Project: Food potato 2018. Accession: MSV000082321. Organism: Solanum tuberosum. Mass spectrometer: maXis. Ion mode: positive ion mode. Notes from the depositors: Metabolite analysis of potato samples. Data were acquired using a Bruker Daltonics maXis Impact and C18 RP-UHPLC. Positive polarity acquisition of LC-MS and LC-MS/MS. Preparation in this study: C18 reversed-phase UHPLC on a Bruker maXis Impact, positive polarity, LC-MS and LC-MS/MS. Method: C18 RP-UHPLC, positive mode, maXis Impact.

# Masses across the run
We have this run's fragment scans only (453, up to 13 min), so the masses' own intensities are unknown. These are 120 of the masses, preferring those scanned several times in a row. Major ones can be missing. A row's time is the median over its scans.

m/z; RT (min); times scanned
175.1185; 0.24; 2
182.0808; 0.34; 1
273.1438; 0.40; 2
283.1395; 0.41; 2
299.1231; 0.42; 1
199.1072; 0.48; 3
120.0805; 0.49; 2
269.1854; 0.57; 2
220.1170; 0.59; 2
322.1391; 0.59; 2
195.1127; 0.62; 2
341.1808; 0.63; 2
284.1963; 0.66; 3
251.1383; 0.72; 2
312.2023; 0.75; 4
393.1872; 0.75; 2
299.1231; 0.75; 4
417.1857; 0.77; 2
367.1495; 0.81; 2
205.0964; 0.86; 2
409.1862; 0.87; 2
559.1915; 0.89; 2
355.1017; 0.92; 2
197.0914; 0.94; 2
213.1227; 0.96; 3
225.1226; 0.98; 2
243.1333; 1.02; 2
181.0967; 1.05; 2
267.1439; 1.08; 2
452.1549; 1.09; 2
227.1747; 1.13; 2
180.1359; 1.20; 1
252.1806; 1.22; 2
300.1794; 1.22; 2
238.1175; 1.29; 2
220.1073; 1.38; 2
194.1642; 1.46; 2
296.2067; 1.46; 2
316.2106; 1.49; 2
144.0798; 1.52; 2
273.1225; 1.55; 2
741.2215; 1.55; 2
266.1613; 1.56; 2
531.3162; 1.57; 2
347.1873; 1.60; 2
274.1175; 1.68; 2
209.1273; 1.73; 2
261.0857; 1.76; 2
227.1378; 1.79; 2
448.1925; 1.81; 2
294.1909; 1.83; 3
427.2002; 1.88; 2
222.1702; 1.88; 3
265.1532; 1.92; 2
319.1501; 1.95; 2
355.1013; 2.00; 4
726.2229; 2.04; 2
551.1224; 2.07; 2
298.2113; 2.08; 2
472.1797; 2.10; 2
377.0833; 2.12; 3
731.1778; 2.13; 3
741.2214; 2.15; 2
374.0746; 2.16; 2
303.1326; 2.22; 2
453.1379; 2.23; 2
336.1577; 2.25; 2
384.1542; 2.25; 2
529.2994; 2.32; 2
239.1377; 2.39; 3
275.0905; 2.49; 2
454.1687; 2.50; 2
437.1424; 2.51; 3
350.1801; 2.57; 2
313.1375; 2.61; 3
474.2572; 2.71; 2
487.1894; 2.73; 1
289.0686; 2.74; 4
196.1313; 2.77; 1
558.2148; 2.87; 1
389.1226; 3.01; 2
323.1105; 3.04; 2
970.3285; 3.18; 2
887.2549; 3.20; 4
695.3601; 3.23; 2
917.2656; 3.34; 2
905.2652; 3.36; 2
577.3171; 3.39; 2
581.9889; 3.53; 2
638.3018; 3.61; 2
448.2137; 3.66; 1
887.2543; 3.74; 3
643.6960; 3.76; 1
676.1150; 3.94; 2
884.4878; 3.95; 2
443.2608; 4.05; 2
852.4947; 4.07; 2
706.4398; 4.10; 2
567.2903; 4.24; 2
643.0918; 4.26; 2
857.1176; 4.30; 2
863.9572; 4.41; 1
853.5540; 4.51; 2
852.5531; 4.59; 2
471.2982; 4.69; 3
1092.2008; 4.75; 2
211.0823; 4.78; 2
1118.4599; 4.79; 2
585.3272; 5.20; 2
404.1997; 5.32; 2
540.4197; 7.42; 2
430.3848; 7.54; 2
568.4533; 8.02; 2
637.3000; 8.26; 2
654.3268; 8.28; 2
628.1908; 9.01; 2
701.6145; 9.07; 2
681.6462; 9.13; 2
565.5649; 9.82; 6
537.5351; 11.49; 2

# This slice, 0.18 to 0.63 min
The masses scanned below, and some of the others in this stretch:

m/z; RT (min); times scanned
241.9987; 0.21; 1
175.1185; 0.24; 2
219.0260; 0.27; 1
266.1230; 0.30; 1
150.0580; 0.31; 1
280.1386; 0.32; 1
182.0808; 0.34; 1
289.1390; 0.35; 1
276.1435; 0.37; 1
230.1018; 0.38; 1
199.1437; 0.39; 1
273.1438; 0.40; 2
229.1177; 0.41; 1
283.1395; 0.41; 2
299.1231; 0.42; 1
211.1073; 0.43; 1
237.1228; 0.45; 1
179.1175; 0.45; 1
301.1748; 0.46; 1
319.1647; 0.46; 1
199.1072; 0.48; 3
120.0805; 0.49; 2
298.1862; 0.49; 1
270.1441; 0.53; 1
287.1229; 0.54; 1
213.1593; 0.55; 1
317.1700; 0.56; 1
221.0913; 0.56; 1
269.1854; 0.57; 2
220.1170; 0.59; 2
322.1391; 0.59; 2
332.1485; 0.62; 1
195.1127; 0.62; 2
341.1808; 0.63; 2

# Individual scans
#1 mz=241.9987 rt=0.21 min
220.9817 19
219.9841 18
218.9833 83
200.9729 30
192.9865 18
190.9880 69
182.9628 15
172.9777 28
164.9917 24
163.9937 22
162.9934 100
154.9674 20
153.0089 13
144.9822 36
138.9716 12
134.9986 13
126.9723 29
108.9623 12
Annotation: Reads as inorganic or metal-containing ion.

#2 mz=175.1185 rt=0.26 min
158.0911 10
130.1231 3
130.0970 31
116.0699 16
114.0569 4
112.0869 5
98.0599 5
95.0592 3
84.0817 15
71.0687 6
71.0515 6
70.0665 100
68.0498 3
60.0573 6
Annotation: Likely Arginine, NC(N)=NCCCC(N)C(=O)O (C6H14N4O2, [M+H]+).

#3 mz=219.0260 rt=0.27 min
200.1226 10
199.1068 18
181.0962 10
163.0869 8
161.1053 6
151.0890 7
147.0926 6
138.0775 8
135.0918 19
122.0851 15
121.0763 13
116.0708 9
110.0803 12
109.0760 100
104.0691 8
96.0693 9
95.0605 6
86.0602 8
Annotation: Small ions: 86.0602 C4H8NO+.

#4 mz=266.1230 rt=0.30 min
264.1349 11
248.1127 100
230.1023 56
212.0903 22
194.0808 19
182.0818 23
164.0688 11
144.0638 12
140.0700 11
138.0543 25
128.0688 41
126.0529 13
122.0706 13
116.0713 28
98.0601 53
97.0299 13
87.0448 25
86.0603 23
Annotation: Likely formula C10H19NO7 ([M+H]+, ion C10H20NO7+). Class: Carboxylic acids and derivatives.
Chance of each structure for C10H19NO7 [M+H]+: 1-[(3-carboxypropyl)amino]-1-deoxy-fructofuranose, O=C(O)CCCNCC1(O)OC(CO)C(O)C1O: 30%; O=C(O)CCCNCC1(O)OCC(O)C(O)C1O: 9%; O=C(O)CCCNC1C(O)OC(CO)C(O)C1O: 6%; O=C(O)CCCNCC(=O)C(O)C(O)C(O)CO: 4%; O=C(O)CCCNCC1OC(O)(CO)C(O)C1O: 3%; none of these: 48%
Assigned peaks: m/z 86.0603 C4H8NO+; m/z 87.0448 C4H7O2+; m/z 98.0601 C5H8NO+; m/z 116.0713 C5H10NO2+; m/z 128.0688 C6H10NO2+; m/z 138.0543 C7H8NO2+; m/z 140.0700 C7H10NO2+; m/z 144.0638 C6H10NO3+; m/z 164.0688 C9H10NO2+; m/z 182.0818 C9H12NO3+; m/z 194.0808 C10H12NO3+; m/z 212.0903 C10H14NO4+; m/z 230.1023 C10H16NO5+; m/z 248.1127 C10H18NO6+

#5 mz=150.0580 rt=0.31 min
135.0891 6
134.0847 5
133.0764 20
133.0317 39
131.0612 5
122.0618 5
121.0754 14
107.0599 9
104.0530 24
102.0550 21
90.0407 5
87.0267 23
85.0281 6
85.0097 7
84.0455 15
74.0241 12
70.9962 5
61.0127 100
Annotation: [M+H]+ of C5H11NO2S: Methionine, CSCCC(N)C(=O)O.

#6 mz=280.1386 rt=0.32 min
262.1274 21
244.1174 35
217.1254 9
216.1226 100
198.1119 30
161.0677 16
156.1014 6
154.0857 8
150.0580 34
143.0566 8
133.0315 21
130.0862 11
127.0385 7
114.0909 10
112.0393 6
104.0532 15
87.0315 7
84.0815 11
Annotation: Likely formula C11H21NO7 ([M+H]+, ion C11H22NO7+). Class: Carboxylic acids and derivatives.
Chance of each structure for C11H21NO7 [M+H]+: CC(C)C(NCC(=O)C(O)C(O)C(O)CO)C(=O)O: 22%; N-(1-Deoxy-1-fructosyl)valine, CC(C)C(NCC1(O)OC(CO)C(O)C1O)C(=O)O: 20%; N-(1-deoxy-fructopyranos-1-yl)-valine betaine, CC(C)C(NCC1(O)OCC(O)C(O)C1O)C(=O)O: 19%; CC(C)C(NC(C=O)C(O)C(O)C(O)CO)C(=O)O: 8%; none of these: 31%
Assigned peaks: m/z 84.0815 C5H10N+; m/z 112.0393 C5H6NO2+; m/z 114.0909 C6H12NO+; m/z 127.0385 C6H7O3+; m/z 130.0862 C6H12NO2+; m/z 154.0857 C8H12NO2+; m/z 156.1014 C8H14NO2+; m/z 198.1119 C10H16NO3+; m/z 216.1226 C10H18NO4+; m/z 244.1174 C11H18NO5+; m/z 262.1274 C11H20NO6+

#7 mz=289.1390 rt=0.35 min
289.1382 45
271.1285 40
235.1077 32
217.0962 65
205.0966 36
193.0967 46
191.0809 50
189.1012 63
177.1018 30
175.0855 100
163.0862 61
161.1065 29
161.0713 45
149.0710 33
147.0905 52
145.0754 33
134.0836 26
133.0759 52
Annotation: Likely formula C12H20N2O6 ([M+H]+, ion C12H21N2O6+). Class: Diazines.
Chance of each structure for C12H20N2O6 [M+H]+: 4-[6-(2,3,4-trihydroxybutyl)pyrazin-2-yl]butane-1,2,3-triol, OCC(O)C(O)Cc1cncc(CC(O)C(O)CO)n1: 9%; 4-[5-(2,3,4-trihydroxybutyl)pyrazin-2-yl]butane-1,2,3-triol, OCC(O)C(O)Cc1cnc(CC(O)C(O)CO)cn1 (in silico): 6%; none of these: 85%
Assigned peaks: m/z 133.0759 C8H9N2+; m/z 145.0754 C9H9N2+; m/z 147.0905 C9H11N2+; m/z 149.0710 C8H9N2O+; m/z 161.0713 C9H9N2O+; m/z 161.1065 C10H13N2+; m/z 163.0862 C9H11N2O+; m/z 175.0855 C10H11N2O+; m/z 177.1018 C10H13N2O+; m/z 189.1012 C11H13N2O+; m/z 191.0809 C10H11N2O2+; m/z 193.0967 C10H13N2O2+; m/z 205.0966 C11H13N2O2+; m/z 217.0962 C12H13N2O2+; m/z 235.1077 C12H15N2O3+; m/z 271.1285 C12H19N2O5+; m/z 289.1382 C12H21N2O6+ precursor

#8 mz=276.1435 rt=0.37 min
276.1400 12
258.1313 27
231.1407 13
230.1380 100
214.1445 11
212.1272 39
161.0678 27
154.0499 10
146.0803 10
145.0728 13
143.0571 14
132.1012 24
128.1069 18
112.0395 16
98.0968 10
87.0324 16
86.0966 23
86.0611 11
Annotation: Ion formula C12H22NO6+; adduct and structure open. Class: Carboxylic acids and derivatives.
Assigned peaks: m/z 86.0966 C5H12N+; m/z 98.0968 C6H12N+; m/z 112.0395 C5H6NO2+; m/z 128.1069 C7H14NO+; m/z 132.1012 C6H14NO2+; m/z 146.0803 C6H12NO3+; m/z 212.1272 C11H18NO3+; m/z 214.1445 C11H20NO3+; m/z 230.1380 C11H20NO4+; m/z 258.1313 C12H20NO5+; m/z 276.1400 C12H22NO6+ precursor

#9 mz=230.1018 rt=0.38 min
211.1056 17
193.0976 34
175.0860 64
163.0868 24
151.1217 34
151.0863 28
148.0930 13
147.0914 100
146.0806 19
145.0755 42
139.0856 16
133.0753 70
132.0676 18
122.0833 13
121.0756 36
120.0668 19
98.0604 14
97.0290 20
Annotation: Elutes with scan 4, and the two masses fit one molecule, C10H19NO7, as [M+H]+ there and [M+H-2H2O]+ here. Going by this scan only: Neutral losses: C5H8O4 to 98.0604. Small ions: 98.0604 C5H8NO+, 97.0290 C5H5O2+.

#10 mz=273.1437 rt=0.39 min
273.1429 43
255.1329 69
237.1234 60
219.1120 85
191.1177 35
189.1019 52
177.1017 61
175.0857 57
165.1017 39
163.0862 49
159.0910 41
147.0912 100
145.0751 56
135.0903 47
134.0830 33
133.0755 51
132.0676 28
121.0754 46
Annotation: Likely formula C12H20N2O5 ([M+H]+, ion C12H21N2O5+). Class: Diazines.
Chance of each structure for C12H20N2O5 [M+H]+: 4-[5-(3,4-dihydroxybutyl)pyrazin-2-yl]butane-1,2,3-triol, OCC(O)CCc1cnc(CC(O)C(O)CO)cn1: 18%; none of these: 82%
Assigned peaks: m/z 121.0754 C7H9N2+; m/z 133.0755 C8H9N2+; m/z 135.0903 C8H11N2+; m/z 145.0751 C9H9N2+; m/z 147.0912 C9H11N2+; m/z 159.0910 C10H11N2+; m/z 163.0862 C9H11N2O+; m/z 165.1017 C9H13N2O+; m/z 175.0857 C10H11N2O+; m/z 177.1017 C10H13N2O+; m/z 189.1019 C11H13N2O+; m/z 191.1177 C11H15N2O+; m/z 219.1120 C12H15N2O2+; m/z 237.1234 C12H17N2O3+; m/z 255.1329 C12H19N2O4+; m/z 273.1429 C12H21N2O5+ precursor

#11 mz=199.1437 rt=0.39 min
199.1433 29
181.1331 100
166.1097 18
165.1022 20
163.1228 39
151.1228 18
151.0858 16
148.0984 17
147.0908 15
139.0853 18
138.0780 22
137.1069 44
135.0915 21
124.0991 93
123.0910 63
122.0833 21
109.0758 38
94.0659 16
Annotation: Ion formula C10H19N2O2+; adduct and structure open.
Assigned peaks: m/z 94.0659 C6H8N+; m/z 109.0758 C6H9N2+; m/z 123.0910 C7H11N2+; m/z 135.0915 C8H11N2+; m/z 137.1069 C8H13N2+; m/z 139.0853 C7H11N2O+; m/z 147.0908 C9H11N2+; m/z 151.0858 C8H11N2O+; m/z 151.1228 C9H15N2+; m/z 163.1228 C10H15N2+; m/z 165.1022 C9H13N2O+; m/z 181.1331 C10H17N2O+; m/z 199.1433 C10H19N2O2+ precursor

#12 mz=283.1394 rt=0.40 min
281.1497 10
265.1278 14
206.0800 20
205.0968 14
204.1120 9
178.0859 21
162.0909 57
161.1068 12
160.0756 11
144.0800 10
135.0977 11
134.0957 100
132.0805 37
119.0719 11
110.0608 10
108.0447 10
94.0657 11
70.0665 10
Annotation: Likely formula C12H18N4O4 ([M+H]+, ion C12H19N4O4+). Class: Carboxylic acids and derivatives.
Assigned peaks: m/z 94.0657 C6H8N+; m/z 108.0447 C6H6NO+; m/z 110.0608 C6H8NO+; m/z 132.0805 C9H10N+; m/z 134.0957 C9H12N+; m/z 144.0800 C10H10N+; m/z 160.0756 C10H10NO+; m/z 161.1068 C10H13N2+; m/z 162.0909 C10H12NO+; m/z 178.0859 C10H12NO2+; m/z 204.1120 C11H14N3O+; m/z 205.0968 C11H13N2O2+; m/z 206.0800 C11H12NO3+; m/z 265.1278 C12H17N4O3+

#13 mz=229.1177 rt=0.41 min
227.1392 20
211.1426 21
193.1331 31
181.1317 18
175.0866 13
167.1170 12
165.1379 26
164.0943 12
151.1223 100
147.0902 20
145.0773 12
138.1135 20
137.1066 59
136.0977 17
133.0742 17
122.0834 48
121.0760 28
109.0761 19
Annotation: Likely formula C10H16N2O4 ([M+H]+, ion C10H17N2O4+). Class: Diazines.
Chance of each structure for C10H16N2O4 [M+H]+: 1-(5,6-dimethylpyrazin-2-yl)butane-1,2,3,4-tetrol, Cc1ncc(C(O)C(O)C(O)CO)nc1C: 11%; 1-(5-ethylpyrazin-2-yl)butane-1,2,3,4-tetrol, CCc1cnc(C(O)C(O)C(O)CO)cn1: 5%; none of these: 84%
Assigned peaks: m/z 109.0761 C6H9N2+; m/z 121.0760 C7H9N2+; m/z 133.0742 C8H9N2+; m/z 137.1066 C8H13N2+; m/z 147.0902 C9H11N2+; m/z 151.1223 C9H15N2+; m/z 167.1170 C9H15N2O+; m/z 175.0866 C10H11N2O+

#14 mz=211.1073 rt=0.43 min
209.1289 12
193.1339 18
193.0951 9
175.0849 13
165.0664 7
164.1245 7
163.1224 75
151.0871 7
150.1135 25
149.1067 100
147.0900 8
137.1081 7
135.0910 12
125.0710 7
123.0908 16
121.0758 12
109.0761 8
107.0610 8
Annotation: Appears at about the same time as scan 13, and the two masses fit one molecule, C10H16N2O4, as [M+H]+ there and [M+H-H2O]+ here. So this ion is probably C10H15N2O3+.
Assigned peaks: m/z 107.0610 C6H7N2+; m/z 109.0761 C6H9N2+; m/z 121.0758 C7H9N2+; m/z 123.0908 C7H11N2+; m/z 125.0710 C6H9N2O+; m/z 135.0910 C8H11N2+; m/z 147.0900 C9H11N2+; m/z 149.1067 C9H13N2+; m/z 151.0871 C8H11N2O+; m/z 165.0664 C8H9N2O2+; m/z 175.0849 C10H11N2O+; m/z 193.0951 C10H13N2O2+

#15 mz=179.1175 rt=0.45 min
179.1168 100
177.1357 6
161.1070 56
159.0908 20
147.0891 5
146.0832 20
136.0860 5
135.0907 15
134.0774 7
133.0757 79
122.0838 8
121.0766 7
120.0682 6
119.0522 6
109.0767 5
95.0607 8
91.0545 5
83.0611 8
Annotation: Ion formula C10H15N2O+; adduct and structure open.
Assigned peaks: m/z 83.0611 C4H7N2+; m/z 91.0545 C7H7+; m/z 95.0607 C5H7N2+; m/z 109.0767 C6H9N2+; m/z 121.0766 C7H9N2+; m/z 133.0757 C8H9N2+; m/z 135.0907 C8H11N2+; m/z 161.1070 C10H13N2+; m/z 179.1168 C10H15N2O+ precursor

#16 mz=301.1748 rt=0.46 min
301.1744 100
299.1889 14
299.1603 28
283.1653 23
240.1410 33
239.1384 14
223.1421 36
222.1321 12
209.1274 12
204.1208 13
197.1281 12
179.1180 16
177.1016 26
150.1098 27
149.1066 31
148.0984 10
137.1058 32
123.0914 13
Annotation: Ion formula probably C14H25N2O5+.
Chance of each structure for C14H24N2O5 [M+H]+: CC12CN3CC(C)(CN(C1)C3C(O)C(O)C(O)CO)C2=O: 23%; none of these: 77%
Assigned peaks: m/z 123.0914 C7H11N2+; m/z 137.1058 C8H13N2+; m/z 149.1066 C9H13N2+; m/z 179.1180 C10H15N2O+; m/z 197.1281 C10H17N2O2+; m/z 204.1208 C9H18NO4+; m/z 209.1274 C11H17N2O2+; m/z 222.1321 C9H20NO5+; m/z 223.1421 C12H19N2O2+; m/z 239.1384 C12H19N2O3+; m/z 283.1653 C14H23N2O4+; m/z 301.1744 C14H25N2O5+ precursor

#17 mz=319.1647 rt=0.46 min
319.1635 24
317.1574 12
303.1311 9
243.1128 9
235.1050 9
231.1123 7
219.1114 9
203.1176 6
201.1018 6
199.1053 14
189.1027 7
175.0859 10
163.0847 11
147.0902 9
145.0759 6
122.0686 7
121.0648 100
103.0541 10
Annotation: Formula candidates: C17H23N2O4+ 0.54. The first would be C17H22N2O4 as [M+H]+. If C17H23N2O4+: assigned product ions: 303.1311 C16H19N2O4+, 243.1128 C14H15N2O2+, 235.1050 C12H15N2O3+, 231.1123 C13H15N2O2+, 219.1114 C12H15N2O2+, 203.1176 C12H15N2O+, 201.1018 C12H13N2O+, 199.1053 C9H15N2O3+, 189.1027 C11H13N2O+, 175.0859 C10H11N2O+, 163.0847 C9H11N2O+, 147.0902 C9H11N2+, 145.0759 C9H9N2+, 121.0648 C8H9O+, 103.0541 C8H7+.

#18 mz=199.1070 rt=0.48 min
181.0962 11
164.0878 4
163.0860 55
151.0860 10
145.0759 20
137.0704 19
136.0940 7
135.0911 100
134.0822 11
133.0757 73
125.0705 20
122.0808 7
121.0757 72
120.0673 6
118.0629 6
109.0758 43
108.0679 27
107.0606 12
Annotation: Ion formula C9H15N2O3+; adduct and structure open. Class: Diazines.
Assigned peaks: m/z 107.0606 C6H7N2+; m/z 109.0758 C6H9N2+; m/z 121.0757 C7H9N2+; m/z 125.0705 C6H9N2O+; m/z 133.0757 C8H9N2+; m/z 135.0911 C8H11N2+; m/z 137.0704 C7H9N2O+; m/z 145.0759 C9H9N2+; m/z 151.0860 C8H11N2O+; m/z 163.0860 C9H11N2O+; m/z 181.0962 C9H13N2O2+

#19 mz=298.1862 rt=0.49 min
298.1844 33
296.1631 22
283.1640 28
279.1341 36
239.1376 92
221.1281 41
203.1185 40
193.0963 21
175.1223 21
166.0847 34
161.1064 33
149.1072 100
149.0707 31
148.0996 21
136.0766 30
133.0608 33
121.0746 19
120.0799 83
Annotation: Small ions: 161.1064 C10H13N2+, 120.0799 C8H10N+. Possible markers: 120.0799 (phenylalanine immonium).

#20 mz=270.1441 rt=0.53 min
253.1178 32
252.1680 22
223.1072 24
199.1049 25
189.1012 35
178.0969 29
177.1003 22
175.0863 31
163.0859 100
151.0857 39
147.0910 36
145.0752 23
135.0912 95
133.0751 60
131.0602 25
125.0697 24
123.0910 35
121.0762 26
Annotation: Likely formula C12H19N3O4 ([M+H]+, ion C12H20N3O4+).
Assigned peaks: m/z 121.0762 C7H9N2+; m/z 123.0910 C7H11N2+; m/z 125.0697 C6H9N2O+; m/z 131.0602 C8H7N2+; m/z 133.0751 C8H9N2+; m/z 135.0912 C8H11N2+; m/z 145.0752 C9H9N2+; m/z 147.0910 C9H11N2+; m/z 151.0857 C8H11N2O+; m/z 163.0859 C9H11N2O+; m/z 175.0863 C10H11N2O+; m/z 177.1003 C10H13N2O+; m/z 178.0969 C9H12N3O+; m/z 189.1012 C11H13N2O+; m/z 223.1072 C11H15N2O3+; m/z 253.1178 C12H17N2O4+

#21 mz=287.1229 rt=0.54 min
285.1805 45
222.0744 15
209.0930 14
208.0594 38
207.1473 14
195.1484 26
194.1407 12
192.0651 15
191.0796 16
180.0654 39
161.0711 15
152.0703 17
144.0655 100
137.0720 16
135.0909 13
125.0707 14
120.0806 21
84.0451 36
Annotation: The ion at 144.0655 would be the monomer if this is a proton-bound dimer. Neutral losses: C6H10O5 to 125.0707, C8H13NO5 to 84.0451. Small ions: 144.0655 C6H10NO3+, 135.0909 C8H11N2+, 120.0806 C8H10N+, 84.0451 C4H6NO+. Possible markers: 120.0806 (phenylalanine immonium), 84.0451 (glutamate or glutamine fragment).

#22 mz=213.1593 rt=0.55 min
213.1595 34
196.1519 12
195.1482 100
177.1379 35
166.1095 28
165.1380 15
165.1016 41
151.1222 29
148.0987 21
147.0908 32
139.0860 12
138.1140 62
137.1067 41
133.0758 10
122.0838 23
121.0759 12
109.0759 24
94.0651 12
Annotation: Ion formula C11H21N2O2+; adduct and structure open. Class: Azoles.
Assigned peaks: m/z 94.0651 C6H8N+; m/z 109.0759 C6H9N2+; m/z 133.0758 C8H9N2+; m/z 137.1067 C8H13N2+; m/z 139.0860 C7H11N2O+; m/z 147.0908 C9H11N2+; m/z 151.1222 C9H15N2+; m/z 165.1016 C9H13N2O+; m/z 165.1380 C10H17N2+; m/z 177.1379 C11H17N2+; m/z 195.1482 C11H19N2O+; m/z 213.1595 C11H21N2O2+ precursor

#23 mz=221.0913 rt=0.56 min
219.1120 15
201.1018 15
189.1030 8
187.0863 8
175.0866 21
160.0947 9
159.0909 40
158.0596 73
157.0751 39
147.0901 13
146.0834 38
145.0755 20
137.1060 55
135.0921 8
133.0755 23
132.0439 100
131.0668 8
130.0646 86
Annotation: Likely formula C11H12N2O3 ([M+H]+, ion C11H13N2O3+).
Chance of each structure for C11H12N2O3 [M+H]+: Oxindolylalanine, NC(CC1C(=O)Nc2ccccc21)C(=O)O: 45%; 2-amino-3-(3-hydroxyindol-3-yl)propanoic acid, NC(CC1(O)C=Nc2ccccc21)C(=O)O: 4%; O=C(O)C1CC2c3ccccc3NOC2N1: 3%; none of these: 48%
Assigned peaks: m/z 130.0646 C9H8N+; m/z 132.0439 C8H6NO+; m/z 133.0755 C8H9N2+; m/z 135.0921 C8H11N2+; m/z 137.1060 C8H13N2+; m/z 145.0755 C9H9N2+; m/z 147.0901 C9H11N2+; m/z 157.0751 C10H9N2+; m/z 158.0596 C10H8NO+; m/z 159.0909 C10H11N2+; m/z 175.0866 C10H11N2O+

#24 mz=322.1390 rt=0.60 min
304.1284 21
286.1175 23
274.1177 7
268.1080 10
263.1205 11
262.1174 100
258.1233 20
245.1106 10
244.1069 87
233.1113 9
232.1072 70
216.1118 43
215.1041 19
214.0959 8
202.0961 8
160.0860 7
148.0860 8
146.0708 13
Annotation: Likely formula C15H19N3O5 ([M+H]+, ion C15H20N3O5+).
Assigned peaks: m/z 146.0708 C8H8N3+; m/z 148.0860 C8H10N3+; m/z 160.0860 C9H10N3+; m/z 202.0961 C11H12N3O+; m/z 214.0959 C12H12N3O+; m/z 216.1118 C12H14N3O+; m/z 232.1072 C12H14N3O2+; m/z 244.1069 C13H14N3O2+; m/z 258.1233 C14H16N3O2+; m/z 262.1174 C13H16N3O3+; m/z 268.1080 C15H14N3O2+; m/z 274.1177 C14H16N3O3+; m/z 286.1175 C15H16N3O3+; m/z 304.1284 C15H18N3O4+

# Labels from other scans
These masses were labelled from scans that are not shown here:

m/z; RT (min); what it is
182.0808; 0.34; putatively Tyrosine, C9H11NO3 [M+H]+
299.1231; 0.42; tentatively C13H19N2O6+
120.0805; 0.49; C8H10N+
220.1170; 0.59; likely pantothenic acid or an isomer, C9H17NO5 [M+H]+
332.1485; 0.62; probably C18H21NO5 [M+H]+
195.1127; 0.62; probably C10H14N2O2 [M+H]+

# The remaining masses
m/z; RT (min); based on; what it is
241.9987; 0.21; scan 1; probably an inorganic or metal-containing ion
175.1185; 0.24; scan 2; likely Arginine, C6H14N4O2 [M+H]+
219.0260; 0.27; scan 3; unknown
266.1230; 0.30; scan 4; probably C10H19NO7 [M+H]+
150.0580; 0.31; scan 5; likely Methionine, C5H11NO2S [M+H]+
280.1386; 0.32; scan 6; probably C11H21NO7 [M+H]+
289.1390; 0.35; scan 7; probably C12H20N2O6 [M+H]+
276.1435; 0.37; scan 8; C12H22NO6+
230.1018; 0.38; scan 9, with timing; probably [M+H-2H2O]+ of the molecule that gives 266.1230 (C10H19NO7)
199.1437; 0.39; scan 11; C10H19N2O2+
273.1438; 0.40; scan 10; probably C12H20N2O5 [M+H]+
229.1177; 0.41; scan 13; probably C10H16N2O4 [M+H]+
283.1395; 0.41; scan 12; probably C12H18N4O4 [M+H]+
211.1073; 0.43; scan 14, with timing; probably [M+H-H2O]+ of the molecule that gives 229.1177 (C10H16N2O4)
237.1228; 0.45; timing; probably [M+H-2H2O]+ of the molecule that gives 273.1438 (C12H20N2O5)
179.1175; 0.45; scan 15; C10H15N2O+
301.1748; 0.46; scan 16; tentatively C14H25N2O5+
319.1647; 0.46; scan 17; unknown
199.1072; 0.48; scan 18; C9H15N2O3+
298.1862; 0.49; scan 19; unknown
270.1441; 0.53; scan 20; probably C12H19N3O4 [M+H]+
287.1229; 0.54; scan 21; unknown
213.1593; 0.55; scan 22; C11H21N2O2+
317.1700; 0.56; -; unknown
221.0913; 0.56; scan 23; probably C11H12N2O3 [M+H]+
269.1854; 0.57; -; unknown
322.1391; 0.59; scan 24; probably C15H19N3O5 [M+H]+
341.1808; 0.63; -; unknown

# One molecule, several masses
- At 0.30 min, 2 masses probably come from one molecule, C10H19NO7: 266.1230 [M+H]+ and 230.1018 [M+H-2H2O]+.
- At 0.40 min, 2 masses probably come from one molecule, C12H20N2O5: 273.1438 [M+H]+ and 237.1228 [M+H-2H2O]+.
- At 0.41 min, 2 masses probably come from one molecule, C10H16N2O4: 229.1177 [M+H]+ and 211.1073 [M+H-H2O]+.